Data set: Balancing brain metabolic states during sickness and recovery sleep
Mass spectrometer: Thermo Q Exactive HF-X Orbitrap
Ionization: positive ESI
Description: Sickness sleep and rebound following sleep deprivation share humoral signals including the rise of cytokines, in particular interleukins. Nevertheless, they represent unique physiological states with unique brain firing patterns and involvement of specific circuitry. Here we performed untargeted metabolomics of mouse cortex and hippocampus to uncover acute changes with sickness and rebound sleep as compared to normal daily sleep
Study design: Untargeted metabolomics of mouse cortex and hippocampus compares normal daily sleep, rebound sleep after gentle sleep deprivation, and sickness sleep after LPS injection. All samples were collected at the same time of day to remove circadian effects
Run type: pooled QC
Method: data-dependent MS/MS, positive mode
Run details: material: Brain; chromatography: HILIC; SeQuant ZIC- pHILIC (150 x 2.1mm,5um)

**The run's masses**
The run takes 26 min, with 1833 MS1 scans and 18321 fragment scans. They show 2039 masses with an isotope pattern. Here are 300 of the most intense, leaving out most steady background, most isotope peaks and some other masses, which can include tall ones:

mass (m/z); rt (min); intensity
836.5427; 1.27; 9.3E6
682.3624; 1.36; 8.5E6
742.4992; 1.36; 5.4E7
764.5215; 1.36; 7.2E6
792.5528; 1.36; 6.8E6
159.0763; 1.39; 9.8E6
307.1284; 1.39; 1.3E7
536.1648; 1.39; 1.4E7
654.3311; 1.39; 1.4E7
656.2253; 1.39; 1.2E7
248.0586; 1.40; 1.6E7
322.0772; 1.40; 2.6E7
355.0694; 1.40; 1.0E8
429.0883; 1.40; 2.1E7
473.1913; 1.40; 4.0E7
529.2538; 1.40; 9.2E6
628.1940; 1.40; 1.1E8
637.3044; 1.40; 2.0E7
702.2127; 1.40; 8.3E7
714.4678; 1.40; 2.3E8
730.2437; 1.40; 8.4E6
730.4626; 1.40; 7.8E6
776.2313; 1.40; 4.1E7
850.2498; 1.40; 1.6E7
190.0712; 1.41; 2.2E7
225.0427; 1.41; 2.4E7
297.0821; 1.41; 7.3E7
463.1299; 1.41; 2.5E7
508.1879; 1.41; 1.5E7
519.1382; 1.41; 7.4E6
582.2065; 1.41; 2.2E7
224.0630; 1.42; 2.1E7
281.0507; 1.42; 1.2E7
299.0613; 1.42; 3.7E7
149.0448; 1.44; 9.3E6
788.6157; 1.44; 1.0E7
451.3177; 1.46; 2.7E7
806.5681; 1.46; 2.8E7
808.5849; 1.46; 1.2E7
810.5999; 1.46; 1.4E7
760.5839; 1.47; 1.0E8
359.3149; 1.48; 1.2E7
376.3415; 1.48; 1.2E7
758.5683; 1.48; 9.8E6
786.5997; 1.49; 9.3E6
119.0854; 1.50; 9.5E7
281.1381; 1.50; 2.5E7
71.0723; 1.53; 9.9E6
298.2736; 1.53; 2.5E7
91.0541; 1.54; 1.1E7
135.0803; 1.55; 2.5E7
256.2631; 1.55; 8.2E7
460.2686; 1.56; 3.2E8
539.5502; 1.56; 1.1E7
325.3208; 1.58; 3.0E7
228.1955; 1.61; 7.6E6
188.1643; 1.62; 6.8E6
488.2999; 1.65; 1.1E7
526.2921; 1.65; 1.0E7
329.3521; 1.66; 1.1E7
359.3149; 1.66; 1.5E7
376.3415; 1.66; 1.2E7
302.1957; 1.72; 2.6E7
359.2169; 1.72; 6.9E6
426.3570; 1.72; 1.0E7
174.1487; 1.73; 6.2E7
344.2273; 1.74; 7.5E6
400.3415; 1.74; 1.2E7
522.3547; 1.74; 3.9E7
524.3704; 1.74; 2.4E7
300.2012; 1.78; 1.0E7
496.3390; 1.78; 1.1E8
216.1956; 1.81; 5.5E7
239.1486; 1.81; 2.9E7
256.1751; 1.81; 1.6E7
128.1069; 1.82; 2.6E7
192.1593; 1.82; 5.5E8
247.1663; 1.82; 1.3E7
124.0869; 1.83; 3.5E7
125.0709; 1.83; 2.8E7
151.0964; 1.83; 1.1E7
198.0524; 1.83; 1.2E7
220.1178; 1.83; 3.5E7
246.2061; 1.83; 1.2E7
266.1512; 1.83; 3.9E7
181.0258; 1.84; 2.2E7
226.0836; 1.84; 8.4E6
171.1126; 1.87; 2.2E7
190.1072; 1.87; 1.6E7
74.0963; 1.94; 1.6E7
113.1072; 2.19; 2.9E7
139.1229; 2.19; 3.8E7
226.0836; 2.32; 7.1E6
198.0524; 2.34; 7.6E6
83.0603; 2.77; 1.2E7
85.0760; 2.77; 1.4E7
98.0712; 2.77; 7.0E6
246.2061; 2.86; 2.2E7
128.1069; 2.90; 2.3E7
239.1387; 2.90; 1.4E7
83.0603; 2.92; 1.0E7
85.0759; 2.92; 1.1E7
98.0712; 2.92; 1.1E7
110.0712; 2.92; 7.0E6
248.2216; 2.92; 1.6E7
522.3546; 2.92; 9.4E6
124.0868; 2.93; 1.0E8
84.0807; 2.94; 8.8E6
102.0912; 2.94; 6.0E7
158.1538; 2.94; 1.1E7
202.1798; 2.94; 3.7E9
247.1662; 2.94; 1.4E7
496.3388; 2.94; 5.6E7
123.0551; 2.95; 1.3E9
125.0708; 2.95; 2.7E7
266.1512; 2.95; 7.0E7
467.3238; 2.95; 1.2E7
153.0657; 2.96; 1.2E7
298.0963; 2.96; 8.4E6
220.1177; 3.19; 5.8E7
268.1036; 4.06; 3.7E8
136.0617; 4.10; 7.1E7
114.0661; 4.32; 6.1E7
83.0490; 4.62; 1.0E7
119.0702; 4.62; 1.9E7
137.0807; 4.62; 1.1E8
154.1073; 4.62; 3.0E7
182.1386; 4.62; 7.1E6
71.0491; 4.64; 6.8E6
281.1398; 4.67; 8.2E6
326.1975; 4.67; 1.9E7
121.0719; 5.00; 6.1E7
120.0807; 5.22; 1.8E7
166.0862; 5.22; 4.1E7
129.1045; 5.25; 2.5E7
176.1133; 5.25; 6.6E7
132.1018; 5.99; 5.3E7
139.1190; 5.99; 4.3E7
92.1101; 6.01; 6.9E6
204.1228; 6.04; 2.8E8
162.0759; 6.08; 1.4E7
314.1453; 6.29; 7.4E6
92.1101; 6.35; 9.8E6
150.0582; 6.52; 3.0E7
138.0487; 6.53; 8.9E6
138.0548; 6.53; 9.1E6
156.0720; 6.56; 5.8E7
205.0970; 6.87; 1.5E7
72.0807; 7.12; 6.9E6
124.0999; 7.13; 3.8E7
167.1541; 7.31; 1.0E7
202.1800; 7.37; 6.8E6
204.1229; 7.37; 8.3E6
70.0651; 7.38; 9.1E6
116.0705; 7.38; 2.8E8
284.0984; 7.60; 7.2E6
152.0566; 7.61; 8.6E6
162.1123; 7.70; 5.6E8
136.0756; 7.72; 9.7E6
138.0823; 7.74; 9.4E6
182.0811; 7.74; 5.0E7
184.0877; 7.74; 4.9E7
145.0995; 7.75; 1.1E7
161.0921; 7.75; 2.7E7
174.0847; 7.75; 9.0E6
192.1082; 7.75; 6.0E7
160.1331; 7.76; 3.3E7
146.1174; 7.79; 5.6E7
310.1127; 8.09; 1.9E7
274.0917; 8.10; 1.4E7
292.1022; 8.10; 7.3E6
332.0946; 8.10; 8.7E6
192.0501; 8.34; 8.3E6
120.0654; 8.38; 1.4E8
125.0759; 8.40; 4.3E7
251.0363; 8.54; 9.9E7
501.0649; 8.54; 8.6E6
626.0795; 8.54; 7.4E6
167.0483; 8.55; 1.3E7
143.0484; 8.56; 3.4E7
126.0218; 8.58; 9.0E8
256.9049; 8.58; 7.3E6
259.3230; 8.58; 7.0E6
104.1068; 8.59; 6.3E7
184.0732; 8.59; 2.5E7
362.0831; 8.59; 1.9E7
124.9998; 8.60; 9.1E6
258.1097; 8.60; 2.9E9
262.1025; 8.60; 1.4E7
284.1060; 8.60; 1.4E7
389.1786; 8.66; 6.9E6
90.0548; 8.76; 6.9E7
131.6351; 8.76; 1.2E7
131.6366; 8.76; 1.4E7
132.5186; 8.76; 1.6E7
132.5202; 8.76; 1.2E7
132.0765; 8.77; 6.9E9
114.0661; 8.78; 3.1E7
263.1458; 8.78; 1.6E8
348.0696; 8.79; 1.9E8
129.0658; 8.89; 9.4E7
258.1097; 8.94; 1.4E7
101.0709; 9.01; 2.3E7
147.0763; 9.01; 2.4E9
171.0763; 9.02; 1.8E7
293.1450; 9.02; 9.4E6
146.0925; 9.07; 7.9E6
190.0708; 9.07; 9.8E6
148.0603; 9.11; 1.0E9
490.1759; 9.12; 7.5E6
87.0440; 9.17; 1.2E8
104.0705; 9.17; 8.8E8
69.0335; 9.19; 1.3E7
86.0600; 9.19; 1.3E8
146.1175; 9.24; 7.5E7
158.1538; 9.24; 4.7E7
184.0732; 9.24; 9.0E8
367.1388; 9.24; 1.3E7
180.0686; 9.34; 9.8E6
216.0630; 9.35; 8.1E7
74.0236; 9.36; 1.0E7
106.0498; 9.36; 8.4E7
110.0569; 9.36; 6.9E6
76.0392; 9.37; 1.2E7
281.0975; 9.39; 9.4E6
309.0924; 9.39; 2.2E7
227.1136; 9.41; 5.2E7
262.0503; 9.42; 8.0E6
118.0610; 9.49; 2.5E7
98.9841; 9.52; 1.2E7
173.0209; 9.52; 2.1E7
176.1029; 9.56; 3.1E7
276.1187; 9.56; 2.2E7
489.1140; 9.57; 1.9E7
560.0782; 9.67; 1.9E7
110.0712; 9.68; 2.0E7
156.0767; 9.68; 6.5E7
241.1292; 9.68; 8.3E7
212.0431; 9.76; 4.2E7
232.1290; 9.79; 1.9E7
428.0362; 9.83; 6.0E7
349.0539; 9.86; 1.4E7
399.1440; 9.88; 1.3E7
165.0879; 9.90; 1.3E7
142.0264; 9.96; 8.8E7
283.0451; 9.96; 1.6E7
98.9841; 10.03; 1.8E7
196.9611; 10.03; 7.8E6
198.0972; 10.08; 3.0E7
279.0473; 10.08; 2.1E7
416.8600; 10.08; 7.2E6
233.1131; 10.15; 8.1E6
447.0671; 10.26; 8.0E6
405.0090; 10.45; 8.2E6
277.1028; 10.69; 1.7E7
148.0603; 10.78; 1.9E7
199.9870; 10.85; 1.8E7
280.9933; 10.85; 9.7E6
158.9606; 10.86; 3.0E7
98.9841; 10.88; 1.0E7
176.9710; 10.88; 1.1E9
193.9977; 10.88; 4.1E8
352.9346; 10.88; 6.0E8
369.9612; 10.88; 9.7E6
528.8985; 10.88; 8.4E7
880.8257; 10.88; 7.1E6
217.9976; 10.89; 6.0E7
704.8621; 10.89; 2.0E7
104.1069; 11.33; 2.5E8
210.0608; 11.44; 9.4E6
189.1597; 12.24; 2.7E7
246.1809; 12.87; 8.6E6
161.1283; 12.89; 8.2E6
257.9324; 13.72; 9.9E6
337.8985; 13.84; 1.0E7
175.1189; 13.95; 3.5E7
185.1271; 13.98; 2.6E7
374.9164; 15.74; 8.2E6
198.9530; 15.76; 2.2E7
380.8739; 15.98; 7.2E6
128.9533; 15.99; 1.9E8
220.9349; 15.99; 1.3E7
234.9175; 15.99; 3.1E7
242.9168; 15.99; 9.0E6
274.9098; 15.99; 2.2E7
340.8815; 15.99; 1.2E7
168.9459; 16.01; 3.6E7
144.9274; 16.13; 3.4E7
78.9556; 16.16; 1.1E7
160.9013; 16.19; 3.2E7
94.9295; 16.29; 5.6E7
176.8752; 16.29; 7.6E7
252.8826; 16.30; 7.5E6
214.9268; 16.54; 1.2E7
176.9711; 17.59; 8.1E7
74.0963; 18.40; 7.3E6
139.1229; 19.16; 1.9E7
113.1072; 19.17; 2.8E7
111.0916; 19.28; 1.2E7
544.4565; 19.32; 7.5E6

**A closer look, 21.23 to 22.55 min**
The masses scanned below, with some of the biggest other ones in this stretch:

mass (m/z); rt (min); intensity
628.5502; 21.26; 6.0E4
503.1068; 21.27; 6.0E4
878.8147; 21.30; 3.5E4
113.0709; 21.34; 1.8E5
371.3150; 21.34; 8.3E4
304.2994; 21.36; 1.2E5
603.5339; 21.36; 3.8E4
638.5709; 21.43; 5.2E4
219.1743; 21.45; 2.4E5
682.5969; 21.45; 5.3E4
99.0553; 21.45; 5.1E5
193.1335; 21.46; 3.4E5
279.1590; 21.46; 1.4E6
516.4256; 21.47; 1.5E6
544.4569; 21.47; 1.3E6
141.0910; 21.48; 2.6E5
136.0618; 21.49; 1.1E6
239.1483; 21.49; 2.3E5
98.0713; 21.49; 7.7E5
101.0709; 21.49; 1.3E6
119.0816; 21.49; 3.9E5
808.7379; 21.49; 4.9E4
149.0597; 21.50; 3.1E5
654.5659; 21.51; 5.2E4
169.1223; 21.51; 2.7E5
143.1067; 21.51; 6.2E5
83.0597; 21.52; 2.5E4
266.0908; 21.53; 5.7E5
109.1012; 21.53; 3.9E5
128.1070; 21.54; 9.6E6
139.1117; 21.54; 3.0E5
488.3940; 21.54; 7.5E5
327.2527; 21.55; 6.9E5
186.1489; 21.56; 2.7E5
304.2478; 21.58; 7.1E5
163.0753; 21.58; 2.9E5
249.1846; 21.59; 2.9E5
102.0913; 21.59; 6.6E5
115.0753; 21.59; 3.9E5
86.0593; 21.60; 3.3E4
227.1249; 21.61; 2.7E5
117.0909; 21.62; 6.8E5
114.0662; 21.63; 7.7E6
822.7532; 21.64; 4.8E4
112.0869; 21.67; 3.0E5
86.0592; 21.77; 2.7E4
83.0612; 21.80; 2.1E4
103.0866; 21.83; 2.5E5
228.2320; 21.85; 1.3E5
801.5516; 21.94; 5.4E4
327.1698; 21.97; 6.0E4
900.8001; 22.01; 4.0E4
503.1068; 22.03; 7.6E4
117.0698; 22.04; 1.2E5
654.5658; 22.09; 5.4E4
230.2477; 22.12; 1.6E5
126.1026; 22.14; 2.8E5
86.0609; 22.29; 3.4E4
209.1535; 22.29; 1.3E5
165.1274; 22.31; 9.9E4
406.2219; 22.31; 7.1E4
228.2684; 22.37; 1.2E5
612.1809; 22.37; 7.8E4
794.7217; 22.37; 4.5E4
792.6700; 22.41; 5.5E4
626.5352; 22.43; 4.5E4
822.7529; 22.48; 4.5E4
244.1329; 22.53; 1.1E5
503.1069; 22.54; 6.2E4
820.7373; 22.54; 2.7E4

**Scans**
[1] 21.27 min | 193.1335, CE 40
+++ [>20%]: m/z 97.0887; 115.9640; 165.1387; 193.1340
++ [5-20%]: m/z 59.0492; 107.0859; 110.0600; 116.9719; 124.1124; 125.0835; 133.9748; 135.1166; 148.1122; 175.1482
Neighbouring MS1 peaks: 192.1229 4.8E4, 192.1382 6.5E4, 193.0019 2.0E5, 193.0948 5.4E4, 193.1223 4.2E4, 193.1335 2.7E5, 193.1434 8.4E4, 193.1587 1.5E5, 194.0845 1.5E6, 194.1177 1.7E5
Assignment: Mass differences fit CO to 165.1387. Peaks explained: 165.1387 C10H17N2+, 124.1124 C8H14N+, 110.0600 C6H8NO+, 59.0492 C3H7O+. The ion is C11H17N2O+. Estimated probability 0.94. The spectrum may be mixed.

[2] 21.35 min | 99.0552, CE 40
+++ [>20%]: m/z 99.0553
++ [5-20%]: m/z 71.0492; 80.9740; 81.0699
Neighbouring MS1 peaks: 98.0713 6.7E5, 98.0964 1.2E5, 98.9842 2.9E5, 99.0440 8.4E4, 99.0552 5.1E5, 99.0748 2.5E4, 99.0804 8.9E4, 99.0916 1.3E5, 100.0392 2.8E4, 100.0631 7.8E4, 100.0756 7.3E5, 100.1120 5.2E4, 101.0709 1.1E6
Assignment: Tentative composition C4H7N2O+. The spectrum may be mixed.

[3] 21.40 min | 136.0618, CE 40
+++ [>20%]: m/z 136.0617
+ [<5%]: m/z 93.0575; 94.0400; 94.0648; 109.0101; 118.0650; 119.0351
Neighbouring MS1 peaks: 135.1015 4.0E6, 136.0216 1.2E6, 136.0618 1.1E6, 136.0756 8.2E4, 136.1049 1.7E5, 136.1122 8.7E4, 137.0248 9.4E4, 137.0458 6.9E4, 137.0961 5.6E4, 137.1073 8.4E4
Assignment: Peaks explained: 119.0351 C5H3N4+, 94.0400 C4H4N3+. The ion is C5H6N5+. Estimated probability 1.00.

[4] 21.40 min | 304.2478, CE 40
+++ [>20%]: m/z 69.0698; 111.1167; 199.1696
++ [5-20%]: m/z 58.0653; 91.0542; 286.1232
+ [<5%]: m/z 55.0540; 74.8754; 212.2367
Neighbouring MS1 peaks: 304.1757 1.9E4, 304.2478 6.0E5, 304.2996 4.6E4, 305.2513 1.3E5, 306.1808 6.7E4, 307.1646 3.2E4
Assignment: Fragments: 199.1696 C12H23O2+, 111.1167 C8H15+, 91.0542 C7H7+, 69.0698 C5H9+. The ion is C16H34NO4+. Estimated probability 1.00.

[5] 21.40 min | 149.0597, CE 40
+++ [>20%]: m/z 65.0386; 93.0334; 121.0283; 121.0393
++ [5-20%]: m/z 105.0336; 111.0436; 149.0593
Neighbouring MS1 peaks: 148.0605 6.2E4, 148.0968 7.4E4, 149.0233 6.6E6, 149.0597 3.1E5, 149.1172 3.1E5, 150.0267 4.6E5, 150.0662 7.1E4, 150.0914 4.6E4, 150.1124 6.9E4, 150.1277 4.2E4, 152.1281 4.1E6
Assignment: The ion is C9H9O2+. Estimated probability 1.00.
Ranked candidates for C9H10O3 [M+H-H2O]+: Ethyl salicylate, CCOC(=O)c1ccccc1O: 0.20; 2-Ethoxybenzoic acid, CCOc1ccccc1C(=O)O: 0.03; not listed: 0.77

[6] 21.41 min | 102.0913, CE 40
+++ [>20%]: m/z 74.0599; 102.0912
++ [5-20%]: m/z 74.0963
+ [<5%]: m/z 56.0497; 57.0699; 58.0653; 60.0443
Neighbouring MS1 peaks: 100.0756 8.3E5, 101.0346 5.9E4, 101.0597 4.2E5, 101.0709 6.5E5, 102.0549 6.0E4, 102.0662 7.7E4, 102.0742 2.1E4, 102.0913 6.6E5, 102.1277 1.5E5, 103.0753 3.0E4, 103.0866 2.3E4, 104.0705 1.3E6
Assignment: Fragment formulas: 74.0963 C4H12N+, 74.0599 C3H8NO+, 58.0653 C3H8N+, 56.0497 C3H6N+. The ion is C5H12NO+. Estimated probability 1.00.

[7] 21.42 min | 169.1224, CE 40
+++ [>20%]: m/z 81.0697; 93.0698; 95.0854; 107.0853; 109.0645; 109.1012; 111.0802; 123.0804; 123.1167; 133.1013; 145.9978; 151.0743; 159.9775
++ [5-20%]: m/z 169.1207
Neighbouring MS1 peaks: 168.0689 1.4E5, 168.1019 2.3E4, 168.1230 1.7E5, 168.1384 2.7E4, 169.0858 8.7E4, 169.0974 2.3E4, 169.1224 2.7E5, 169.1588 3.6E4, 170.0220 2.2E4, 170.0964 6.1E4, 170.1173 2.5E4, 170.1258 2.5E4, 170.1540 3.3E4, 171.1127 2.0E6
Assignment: Assigned ions: 133.1013 C10H13+, 123.1167 C9H15+, 109.1012 C8H13+, 109.0645 C7H9O+, 107.0853 C8H11+, 93.0698 C7H9+. Likely formula C10H16O2 ([M+H]+, ion C10H17O2+). Estimated probability 0.96.

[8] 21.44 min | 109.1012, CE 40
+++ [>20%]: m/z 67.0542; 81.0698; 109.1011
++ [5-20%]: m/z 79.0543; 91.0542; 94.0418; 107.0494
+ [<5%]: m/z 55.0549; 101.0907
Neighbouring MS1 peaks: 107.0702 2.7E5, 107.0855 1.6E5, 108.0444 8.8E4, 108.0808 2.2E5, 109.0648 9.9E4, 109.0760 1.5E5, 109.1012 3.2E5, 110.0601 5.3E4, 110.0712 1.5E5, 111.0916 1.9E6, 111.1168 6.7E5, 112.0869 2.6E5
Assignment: Fragment formulas: 81.0698 C6H9+, 79.0543 C6H7+, 67.0542 C5H7+, 55.0549 C4H7+. The ion is C8H13+. Estimated probability 1.00.

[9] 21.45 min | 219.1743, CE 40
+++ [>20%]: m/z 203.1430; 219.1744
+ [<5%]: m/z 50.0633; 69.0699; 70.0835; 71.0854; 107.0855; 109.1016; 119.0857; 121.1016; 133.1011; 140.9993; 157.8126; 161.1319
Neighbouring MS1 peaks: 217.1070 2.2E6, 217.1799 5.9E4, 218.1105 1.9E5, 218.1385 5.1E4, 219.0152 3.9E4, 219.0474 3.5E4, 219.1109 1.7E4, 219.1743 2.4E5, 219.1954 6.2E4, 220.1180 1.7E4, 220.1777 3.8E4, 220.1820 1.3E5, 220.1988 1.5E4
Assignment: Fragments: 203.1430 C14H19O+, 121.1016 C9H13+, 119.0857 C9H11+. The ion is C15H23O+. Estimated probability 1.00.

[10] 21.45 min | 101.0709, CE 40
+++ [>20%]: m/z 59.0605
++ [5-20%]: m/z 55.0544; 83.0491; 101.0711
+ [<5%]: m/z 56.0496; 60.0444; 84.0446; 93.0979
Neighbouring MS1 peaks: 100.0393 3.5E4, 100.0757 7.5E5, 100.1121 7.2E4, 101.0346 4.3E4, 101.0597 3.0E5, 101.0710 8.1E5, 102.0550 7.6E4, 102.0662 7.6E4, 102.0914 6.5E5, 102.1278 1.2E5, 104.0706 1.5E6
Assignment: Peaks explained: 60.0444 C2H6NO+, 59.0605 C2H7N2+, 56.0496 C3H6N+. Likely formula C4H8N2O ([M+H]+, ion C4H9N2O+). Estimated probability 0.80.
Ranked candidates for C4H8N2O [M+H]+: N-(1-aminoethylidene)acetamide, CC(=O)N=C(C)N: 0.10; N-(methyliminomethyl)acetamide, CN=CNC(C)=O: 0.05; not listed: 0.85

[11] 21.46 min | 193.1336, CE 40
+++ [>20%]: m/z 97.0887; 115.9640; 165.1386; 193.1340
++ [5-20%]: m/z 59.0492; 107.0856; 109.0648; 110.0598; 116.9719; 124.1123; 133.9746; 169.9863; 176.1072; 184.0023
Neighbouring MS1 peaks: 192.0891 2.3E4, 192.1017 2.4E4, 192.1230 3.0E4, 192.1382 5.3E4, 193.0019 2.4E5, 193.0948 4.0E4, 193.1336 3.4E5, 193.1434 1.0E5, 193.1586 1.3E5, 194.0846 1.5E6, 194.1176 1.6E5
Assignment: Mass differences fit CO to 165.1386. Peaks explained: 165.1386 C10H17N2+, 59.0492 C3H7O+. The ion is C11H17N2O+. Estimated probability 0.94. The spectrum may be mixed.

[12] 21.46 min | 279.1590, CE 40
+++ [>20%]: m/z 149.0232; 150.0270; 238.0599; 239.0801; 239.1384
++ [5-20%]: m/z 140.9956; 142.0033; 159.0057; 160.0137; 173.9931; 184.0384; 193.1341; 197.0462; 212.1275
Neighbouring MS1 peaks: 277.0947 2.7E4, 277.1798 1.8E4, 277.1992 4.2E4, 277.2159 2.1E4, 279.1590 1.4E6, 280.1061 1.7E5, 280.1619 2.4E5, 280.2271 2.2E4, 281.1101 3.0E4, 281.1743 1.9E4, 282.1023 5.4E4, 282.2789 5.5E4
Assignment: Likely formula C16H22O4 ([M+H]+, ion C16H23O4+). Some main peaks are unassigned, so the spectrum may be mixed.

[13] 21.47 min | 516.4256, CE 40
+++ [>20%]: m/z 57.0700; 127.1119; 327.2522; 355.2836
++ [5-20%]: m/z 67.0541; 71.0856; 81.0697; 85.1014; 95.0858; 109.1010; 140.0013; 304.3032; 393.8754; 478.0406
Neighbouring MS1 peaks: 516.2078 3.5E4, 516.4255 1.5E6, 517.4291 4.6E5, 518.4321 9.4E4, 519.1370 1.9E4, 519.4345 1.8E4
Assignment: The ion is C29H58NO6+. Estimated probability 1.00.

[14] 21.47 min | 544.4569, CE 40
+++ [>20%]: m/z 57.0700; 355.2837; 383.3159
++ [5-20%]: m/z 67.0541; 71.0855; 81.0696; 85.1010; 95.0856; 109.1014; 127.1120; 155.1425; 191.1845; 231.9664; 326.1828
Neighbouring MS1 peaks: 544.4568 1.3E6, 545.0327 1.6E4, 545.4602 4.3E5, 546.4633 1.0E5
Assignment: Likely formula C31H58O6 ([M+NH4]+, ion C31H62NO6+). Estimated probability 0.98.

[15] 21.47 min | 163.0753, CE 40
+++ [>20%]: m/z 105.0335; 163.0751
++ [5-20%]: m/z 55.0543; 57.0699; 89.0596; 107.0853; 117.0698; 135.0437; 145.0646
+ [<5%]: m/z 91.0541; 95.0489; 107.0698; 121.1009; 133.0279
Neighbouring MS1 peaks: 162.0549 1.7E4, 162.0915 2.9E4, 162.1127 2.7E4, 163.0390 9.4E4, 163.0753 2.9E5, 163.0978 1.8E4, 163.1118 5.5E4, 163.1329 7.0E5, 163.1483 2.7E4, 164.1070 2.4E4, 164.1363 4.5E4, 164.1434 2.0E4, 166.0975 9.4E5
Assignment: The ion is C10H11O2+. Estimated probability 1.00.
Ranked candidates for C10H10O2 [M+H]+: Benzoylacetone, CC(=O)CC(=O)c1ccccc1: 0.28; Allyl benzoate, C=CCOC(=O)c1ccccc1: 0.10; not listed: 0.62

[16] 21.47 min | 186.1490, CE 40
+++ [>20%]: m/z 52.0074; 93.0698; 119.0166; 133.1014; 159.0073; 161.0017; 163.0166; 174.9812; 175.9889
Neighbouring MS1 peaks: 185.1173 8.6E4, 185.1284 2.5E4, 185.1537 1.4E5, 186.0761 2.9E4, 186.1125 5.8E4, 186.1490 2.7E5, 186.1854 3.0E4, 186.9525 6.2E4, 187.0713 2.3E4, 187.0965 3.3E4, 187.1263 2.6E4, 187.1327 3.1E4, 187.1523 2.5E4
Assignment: The ion is C10H20NO2+.

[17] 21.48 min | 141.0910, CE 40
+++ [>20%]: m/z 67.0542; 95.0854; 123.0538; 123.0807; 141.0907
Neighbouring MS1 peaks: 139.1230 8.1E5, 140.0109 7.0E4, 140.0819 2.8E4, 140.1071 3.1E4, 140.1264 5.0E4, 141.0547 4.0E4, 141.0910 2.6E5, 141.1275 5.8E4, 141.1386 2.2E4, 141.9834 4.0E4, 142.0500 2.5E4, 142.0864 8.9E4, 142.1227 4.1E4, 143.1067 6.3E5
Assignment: Mass differences fit H2O to 123.0807, CH2O2 to 95.0854. Likely formula C8H12O2 ([M+H]+, ion C8H13O2+). Estimated probability 0.89.

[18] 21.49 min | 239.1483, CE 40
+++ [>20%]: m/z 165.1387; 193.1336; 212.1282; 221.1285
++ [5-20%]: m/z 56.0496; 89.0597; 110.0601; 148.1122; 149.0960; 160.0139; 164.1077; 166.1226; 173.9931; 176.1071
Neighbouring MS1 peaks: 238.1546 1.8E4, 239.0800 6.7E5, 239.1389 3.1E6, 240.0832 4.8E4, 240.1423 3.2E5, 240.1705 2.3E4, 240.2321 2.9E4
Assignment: Low-mass fragments fit 166.1226 C10H16NO+, 149.0960 C10H13O+, 89.0597 C4H9O2+, 56.0496 C3H6N+. The spectrum may be mixed.

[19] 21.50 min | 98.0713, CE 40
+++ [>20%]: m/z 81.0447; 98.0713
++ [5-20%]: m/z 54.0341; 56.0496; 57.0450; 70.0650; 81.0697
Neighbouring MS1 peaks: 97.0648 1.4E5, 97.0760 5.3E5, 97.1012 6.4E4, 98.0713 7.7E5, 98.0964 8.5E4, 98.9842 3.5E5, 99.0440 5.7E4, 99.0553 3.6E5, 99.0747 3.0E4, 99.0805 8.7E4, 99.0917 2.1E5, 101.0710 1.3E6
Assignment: Likely formula C4H7N3 ([M+H]+, ion C4H8N3+). Estimated probability 0.82.

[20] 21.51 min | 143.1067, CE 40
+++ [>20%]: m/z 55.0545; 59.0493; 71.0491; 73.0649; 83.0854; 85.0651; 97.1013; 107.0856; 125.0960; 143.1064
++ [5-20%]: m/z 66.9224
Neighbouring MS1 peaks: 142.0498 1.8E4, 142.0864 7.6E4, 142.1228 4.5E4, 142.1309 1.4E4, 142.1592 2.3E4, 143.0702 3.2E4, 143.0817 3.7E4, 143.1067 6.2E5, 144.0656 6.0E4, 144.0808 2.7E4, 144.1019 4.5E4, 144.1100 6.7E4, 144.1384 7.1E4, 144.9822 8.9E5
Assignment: Fragments: 97.1013 C7H13+, 83.0854 C6H11+, 71.0491 C4H7O+, 59.0493 C3H7O+. Likely formula C8H14O2 ([M+H]+, ion C8H15O2+). Estimated probability 0.72.

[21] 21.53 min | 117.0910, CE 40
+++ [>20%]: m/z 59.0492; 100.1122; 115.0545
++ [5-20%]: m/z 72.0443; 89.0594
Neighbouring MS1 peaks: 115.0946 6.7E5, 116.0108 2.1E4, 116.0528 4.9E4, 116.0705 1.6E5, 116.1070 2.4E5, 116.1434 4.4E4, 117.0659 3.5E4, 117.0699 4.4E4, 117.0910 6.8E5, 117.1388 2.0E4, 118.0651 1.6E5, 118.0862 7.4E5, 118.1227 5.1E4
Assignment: Fragments: 89.0594 C4H9O2+, 59.0492 C3H7O+. The ion is C6H13O2+. Estimated probability 1.00.

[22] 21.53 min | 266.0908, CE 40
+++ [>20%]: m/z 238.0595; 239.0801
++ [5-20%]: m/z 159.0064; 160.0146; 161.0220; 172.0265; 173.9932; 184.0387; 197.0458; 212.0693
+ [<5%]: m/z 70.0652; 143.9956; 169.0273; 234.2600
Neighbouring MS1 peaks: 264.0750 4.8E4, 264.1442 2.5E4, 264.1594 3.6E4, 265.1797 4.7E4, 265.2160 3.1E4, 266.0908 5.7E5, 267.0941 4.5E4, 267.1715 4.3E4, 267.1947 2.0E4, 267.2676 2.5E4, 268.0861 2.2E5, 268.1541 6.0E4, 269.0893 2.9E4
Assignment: Mass differences fit HCN to 239.0801, C2H4 to 238.0595.

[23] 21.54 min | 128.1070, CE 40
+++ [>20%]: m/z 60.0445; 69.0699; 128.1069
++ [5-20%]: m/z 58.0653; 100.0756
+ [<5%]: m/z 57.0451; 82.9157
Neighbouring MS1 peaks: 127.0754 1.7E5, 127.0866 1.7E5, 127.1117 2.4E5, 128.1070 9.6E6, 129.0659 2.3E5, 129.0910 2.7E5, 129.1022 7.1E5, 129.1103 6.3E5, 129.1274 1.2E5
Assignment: The ion is C7H14NO+. Estimated probability 1.00.

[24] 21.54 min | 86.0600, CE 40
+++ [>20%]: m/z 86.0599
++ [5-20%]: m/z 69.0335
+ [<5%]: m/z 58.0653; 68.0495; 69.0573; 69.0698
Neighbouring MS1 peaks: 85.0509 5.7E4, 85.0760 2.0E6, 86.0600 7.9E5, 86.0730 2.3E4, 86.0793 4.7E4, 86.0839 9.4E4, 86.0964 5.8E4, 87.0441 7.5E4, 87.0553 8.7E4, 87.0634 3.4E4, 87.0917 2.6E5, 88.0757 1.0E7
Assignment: The ion is C4H8NO+. May be an in-source fragment. Estimated probability 1.00.

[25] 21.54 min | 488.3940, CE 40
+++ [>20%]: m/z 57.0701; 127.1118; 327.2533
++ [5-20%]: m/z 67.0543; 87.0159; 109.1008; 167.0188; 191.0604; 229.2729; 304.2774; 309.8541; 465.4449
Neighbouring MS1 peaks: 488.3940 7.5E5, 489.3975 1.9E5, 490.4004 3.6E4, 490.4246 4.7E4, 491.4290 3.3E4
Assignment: Tentative composition C27H54NO6+.

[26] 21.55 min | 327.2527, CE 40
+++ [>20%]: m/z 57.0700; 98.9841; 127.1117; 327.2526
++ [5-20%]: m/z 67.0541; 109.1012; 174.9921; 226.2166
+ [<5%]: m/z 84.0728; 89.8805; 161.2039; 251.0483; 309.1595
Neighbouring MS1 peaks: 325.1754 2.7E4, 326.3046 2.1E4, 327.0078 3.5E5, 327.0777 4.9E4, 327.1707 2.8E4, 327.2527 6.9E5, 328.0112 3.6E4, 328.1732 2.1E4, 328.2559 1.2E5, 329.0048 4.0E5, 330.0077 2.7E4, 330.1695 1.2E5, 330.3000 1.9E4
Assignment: The ion is C19H35O4+. May be an in-source fragment. Estimated probability 0.98.

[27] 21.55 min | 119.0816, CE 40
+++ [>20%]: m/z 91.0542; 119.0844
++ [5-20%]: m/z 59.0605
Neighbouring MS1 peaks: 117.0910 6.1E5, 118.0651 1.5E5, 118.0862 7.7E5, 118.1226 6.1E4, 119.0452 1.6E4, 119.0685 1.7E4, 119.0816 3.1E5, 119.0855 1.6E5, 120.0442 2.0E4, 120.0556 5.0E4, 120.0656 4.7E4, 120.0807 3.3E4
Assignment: Mass differences fit C2H4O2 to 59.0605. Tentative composition C4H11N2O2+. Some main peaks are unassigned, so the spectrum may be mixed.

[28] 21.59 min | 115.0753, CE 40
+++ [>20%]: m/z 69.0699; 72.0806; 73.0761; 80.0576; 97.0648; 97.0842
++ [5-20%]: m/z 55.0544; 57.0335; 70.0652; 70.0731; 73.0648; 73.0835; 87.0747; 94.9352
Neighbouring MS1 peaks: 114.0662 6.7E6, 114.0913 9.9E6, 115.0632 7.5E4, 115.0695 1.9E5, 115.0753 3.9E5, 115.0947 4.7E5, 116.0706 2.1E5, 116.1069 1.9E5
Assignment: Mass differences fit H2O to 97.0648, CH2O2 to 69.0699. Low-mass fragments fit 97.0648 C6H9O+, 73.0761 C3H9N2+, 70.0652 C4H8N+, 69.0699 C5H9+, 57.0335 C3H5O+. Commonly read as 70.0652 (proline immonium), though other structures fit. The spectrum may be mixed.

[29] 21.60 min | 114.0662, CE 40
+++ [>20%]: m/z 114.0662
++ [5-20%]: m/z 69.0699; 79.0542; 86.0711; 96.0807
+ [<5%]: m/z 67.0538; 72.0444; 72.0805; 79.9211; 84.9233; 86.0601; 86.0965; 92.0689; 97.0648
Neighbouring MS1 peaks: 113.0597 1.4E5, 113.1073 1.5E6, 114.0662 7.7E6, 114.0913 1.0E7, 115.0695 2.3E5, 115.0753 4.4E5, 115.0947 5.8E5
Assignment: Mass differences fit CO to 86.0711. Tentative composition C4H8N3O+. The call may need more than this one scan. The spectrum may be mixed.

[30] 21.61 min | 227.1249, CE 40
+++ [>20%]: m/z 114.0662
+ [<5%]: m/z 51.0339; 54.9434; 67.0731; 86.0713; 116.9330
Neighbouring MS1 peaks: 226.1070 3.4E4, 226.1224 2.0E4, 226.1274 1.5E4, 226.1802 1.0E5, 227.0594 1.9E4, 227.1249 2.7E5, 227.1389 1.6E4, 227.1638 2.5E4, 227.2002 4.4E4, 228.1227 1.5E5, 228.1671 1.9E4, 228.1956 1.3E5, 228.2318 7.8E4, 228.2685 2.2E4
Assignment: Tentative composition C8H15N6O2+. Estimated probability 0.51.

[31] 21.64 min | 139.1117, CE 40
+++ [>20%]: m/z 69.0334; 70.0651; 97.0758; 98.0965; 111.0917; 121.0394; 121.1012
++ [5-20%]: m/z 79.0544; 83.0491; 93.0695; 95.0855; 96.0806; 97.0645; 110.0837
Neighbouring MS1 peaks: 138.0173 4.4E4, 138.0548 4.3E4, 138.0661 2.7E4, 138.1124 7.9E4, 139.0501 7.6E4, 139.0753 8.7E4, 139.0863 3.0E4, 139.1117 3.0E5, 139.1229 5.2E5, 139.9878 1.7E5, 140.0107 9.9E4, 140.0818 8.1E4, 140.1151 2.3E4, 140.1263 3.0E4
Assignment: Low-mass fragments fit 111.0917 C6H11N2+, 98.0965 C6H12N+, 97.0758 C5H9N2+, 70.0651 C4H8N+, 69.0334 C4H5O+. Commonly read as 70.0651 (proline immonium), though other structures fit. The spectrum may be mixed.

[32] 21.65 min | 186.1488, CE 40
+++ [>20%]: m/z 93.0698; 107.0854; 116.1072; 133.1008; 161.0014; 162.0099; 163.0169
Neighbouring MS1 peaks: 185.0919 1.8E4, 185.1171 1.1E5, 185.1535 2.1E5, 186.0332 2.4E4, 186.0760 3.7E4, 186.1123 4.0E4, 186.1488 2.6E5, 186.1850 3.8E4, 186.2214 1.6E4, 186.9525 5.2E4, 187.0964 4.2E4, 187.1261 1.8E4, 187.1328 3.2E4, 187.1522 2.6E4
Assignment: Assigned ions: 133.1008 C10H13+, 116.1072 C6H14NO+, 107.0854 C8H11+, 93.0698 C7H9+. The ion is C10H20NO2+. Estimated probability 0.95.

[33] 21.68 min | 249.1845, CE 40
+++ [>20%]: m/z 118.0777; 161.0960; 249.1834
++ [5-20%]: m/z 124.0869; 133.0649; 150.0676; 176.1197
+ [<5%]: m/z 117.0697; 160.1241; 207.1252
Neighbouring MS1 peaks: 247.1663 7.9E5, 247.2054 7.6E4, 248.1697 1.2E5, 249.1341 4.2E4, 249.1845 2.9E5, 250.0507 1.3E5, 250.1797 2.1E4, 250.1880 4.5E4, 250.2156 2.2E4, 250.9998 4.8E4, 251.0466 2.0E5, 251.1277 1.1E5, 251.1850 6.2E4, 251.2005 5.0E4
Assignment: Peaks explained: 161.0960 C11H13O+, 133.0649 C9H9O+. The ion is C16H25O2+. Estimated probability 0.98.

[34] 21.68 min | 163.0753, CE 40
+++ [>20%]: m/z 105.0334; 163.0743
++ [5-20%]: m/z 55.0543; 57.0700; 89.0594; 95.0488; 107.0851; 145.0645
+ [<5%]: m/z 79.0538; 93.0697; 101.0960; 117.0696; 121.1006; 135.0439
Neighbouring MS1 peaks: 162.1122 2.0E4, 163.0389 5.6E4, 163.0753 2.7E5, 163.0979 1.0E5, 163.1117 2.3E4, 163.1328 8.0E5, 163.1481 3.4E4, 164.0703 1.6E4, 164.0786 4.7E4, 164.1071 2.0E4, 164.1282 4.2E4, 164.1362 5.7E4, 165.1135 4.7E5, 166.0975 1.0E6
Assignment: The ion is C10H11O2+. Estimated probability 1.00.
Ranked candidates for C10H10O2 [M+H]+: Benzoylacetone, CC(=O)CC(=O)c1ccccc1: 0.18; not listed: 0.82

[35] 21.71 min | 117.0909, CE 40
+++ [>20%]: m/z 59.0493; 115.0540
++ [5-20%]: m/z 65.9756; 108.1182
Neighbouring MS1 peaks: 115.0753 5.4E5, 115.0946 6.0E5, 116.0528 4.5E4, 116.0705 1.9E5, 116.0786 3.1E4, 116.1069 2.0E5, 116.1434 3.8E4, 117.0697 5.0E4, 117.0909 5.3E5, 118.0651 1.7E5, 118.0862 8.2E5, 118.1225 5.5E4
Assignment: The ion is C6H13O2+. Estimated probability 1.00.

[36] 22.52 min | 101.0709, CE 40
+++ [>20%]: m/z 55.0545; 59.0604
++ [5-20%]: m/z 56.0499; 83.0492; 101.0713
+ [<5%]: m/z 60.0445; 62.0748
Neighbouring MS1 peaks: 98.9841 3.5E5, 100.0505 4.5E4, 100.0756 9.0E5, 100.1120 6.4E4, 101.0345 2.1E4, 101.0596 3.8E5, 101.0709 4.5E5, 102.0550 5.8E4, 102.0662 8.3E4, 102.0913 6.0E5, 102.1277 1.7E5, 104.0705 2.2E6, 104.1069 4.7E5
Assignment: Likely formula C4H8N2O ([M+H]+, ion C4H9N2O+). Estimated probability 0.96.

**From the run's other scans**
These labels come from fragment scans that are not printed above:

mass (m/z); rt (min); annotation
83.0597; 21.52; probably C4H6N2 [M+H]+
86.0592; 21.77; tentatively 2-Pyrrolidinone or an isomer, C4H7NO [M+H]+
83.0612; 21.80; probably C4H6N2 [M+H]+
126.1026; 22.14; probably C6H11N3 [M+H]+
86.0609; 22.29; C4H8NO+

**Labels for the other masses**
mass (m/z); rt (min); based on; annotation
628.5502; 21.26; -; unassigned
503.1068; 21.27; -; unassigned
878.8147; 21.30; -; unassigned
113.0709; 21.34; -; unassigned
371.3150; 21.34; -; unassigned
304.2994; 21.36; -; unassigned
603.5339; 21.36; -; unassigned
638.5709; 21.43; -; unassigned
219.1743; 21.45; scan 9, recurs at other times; C15H23O+ (perhaps background, or a peak's tail)
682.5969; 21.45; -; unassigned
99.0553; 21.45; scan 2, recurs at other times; tentatively C4H7N2O+ (the spectrum may be mixed) (perhaps background, or a peak's tail)
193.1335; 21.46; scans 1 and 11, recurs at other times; C11H17N2O+ (the spectrum may be mixed) (perhaps background, or a peak's tail)
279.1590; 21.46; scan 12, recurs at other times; probably C16H22O4 [M+H]+ (the spectrum may be mixed) (perhaps background, or a peak's tail)
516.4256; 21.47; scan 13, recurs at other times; C29H58NO6+ (perhaps background, or a peak's tail)
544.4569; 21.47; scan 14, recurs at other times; probably C31H58O6 [M+NH4]+ (perhaps background, or a peak's tail)
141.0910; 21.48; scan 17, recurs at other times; probably C8H12O2 [M+H]+ (perhaps background, or a peak's tail)
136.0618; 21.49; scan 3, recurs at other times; C5H6N5+ (perhaps background, or a peak's tail)
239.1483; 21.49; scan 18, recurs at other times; unassigned (perhaps background, or a peak's tail)
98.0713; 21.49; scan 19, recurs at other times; probably C4H7N3 [M+H]+ (perhaps background, or a peak's tail)
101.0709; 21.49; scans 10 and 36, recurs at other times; probably C4H8N2O [M+H]+ (perhaps background, or a peak's tail)
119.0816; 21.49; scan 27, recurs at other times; tentatively C4H11N2O2+ (the spectrum may be mixed) (perhaps background, or a peak's tail)
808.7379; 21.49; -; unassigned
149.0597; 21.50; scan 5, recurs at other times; C9H9O2+ (perhaps background, or a peak's tail)
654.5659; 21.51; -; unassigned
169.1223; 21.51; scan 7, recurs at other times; probably C10H16O2 [M+H]+ (perhaps background, or a peak's tail)
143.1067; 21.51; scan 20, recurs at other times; probably C8H14O2 [M+H]+ (perhaps background, or a peak's tail)
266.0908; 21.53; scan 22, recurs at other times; unassigned (perhaps background, or a peak's tail)
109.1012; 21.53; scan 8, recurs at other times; C8H13+ (perhaps background, or a peak's tail)
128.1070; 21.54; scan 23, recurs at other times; C7H14NO+ (perhaps background, or a peak's tail)
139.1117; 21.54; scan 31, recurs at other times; unassigned (perhaps background, or a peak's tail)
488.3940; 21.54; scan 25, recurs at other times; tentatively C27H54NO6+ (perhaps background, or a peak's tail)
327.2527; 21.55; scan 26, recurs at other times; probably C19H35O4+ (perhaps background, or a peak's tail)
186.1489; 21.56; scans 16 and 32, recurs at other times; probably C10H20NO2+ (perhaps background, or a peak's tail)
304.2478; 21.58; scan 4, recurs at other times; C16H34NO4+ (perhaps background, or a peak's tail)
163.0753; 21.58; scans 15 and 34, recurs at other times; C10H11O2+ (perhaps background, or a peak's tail)
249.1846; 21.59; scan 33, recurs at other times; C16H25O2+ (perhaps background, or a peak's tail)
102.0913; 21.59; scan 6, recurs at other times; C5H12NO+ (perhaps background, or a peak's tail)
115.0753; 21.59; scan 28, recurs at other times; unassigned (perhaps background, or a peak's tail)
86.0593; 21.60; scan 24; C4H8NO+
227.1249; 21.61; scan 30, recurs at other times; tentatively C8H15N6O2+ (perhaps background, or a peak's tail)
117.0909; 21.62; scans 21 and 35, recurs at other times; C6H13O2+ (perhaps background, or a peak's tail)
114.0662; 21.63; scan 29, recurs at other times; tentatively C4H8N3O+ (the spectrum may be mixed) (perhaps background, or a peak's tail)
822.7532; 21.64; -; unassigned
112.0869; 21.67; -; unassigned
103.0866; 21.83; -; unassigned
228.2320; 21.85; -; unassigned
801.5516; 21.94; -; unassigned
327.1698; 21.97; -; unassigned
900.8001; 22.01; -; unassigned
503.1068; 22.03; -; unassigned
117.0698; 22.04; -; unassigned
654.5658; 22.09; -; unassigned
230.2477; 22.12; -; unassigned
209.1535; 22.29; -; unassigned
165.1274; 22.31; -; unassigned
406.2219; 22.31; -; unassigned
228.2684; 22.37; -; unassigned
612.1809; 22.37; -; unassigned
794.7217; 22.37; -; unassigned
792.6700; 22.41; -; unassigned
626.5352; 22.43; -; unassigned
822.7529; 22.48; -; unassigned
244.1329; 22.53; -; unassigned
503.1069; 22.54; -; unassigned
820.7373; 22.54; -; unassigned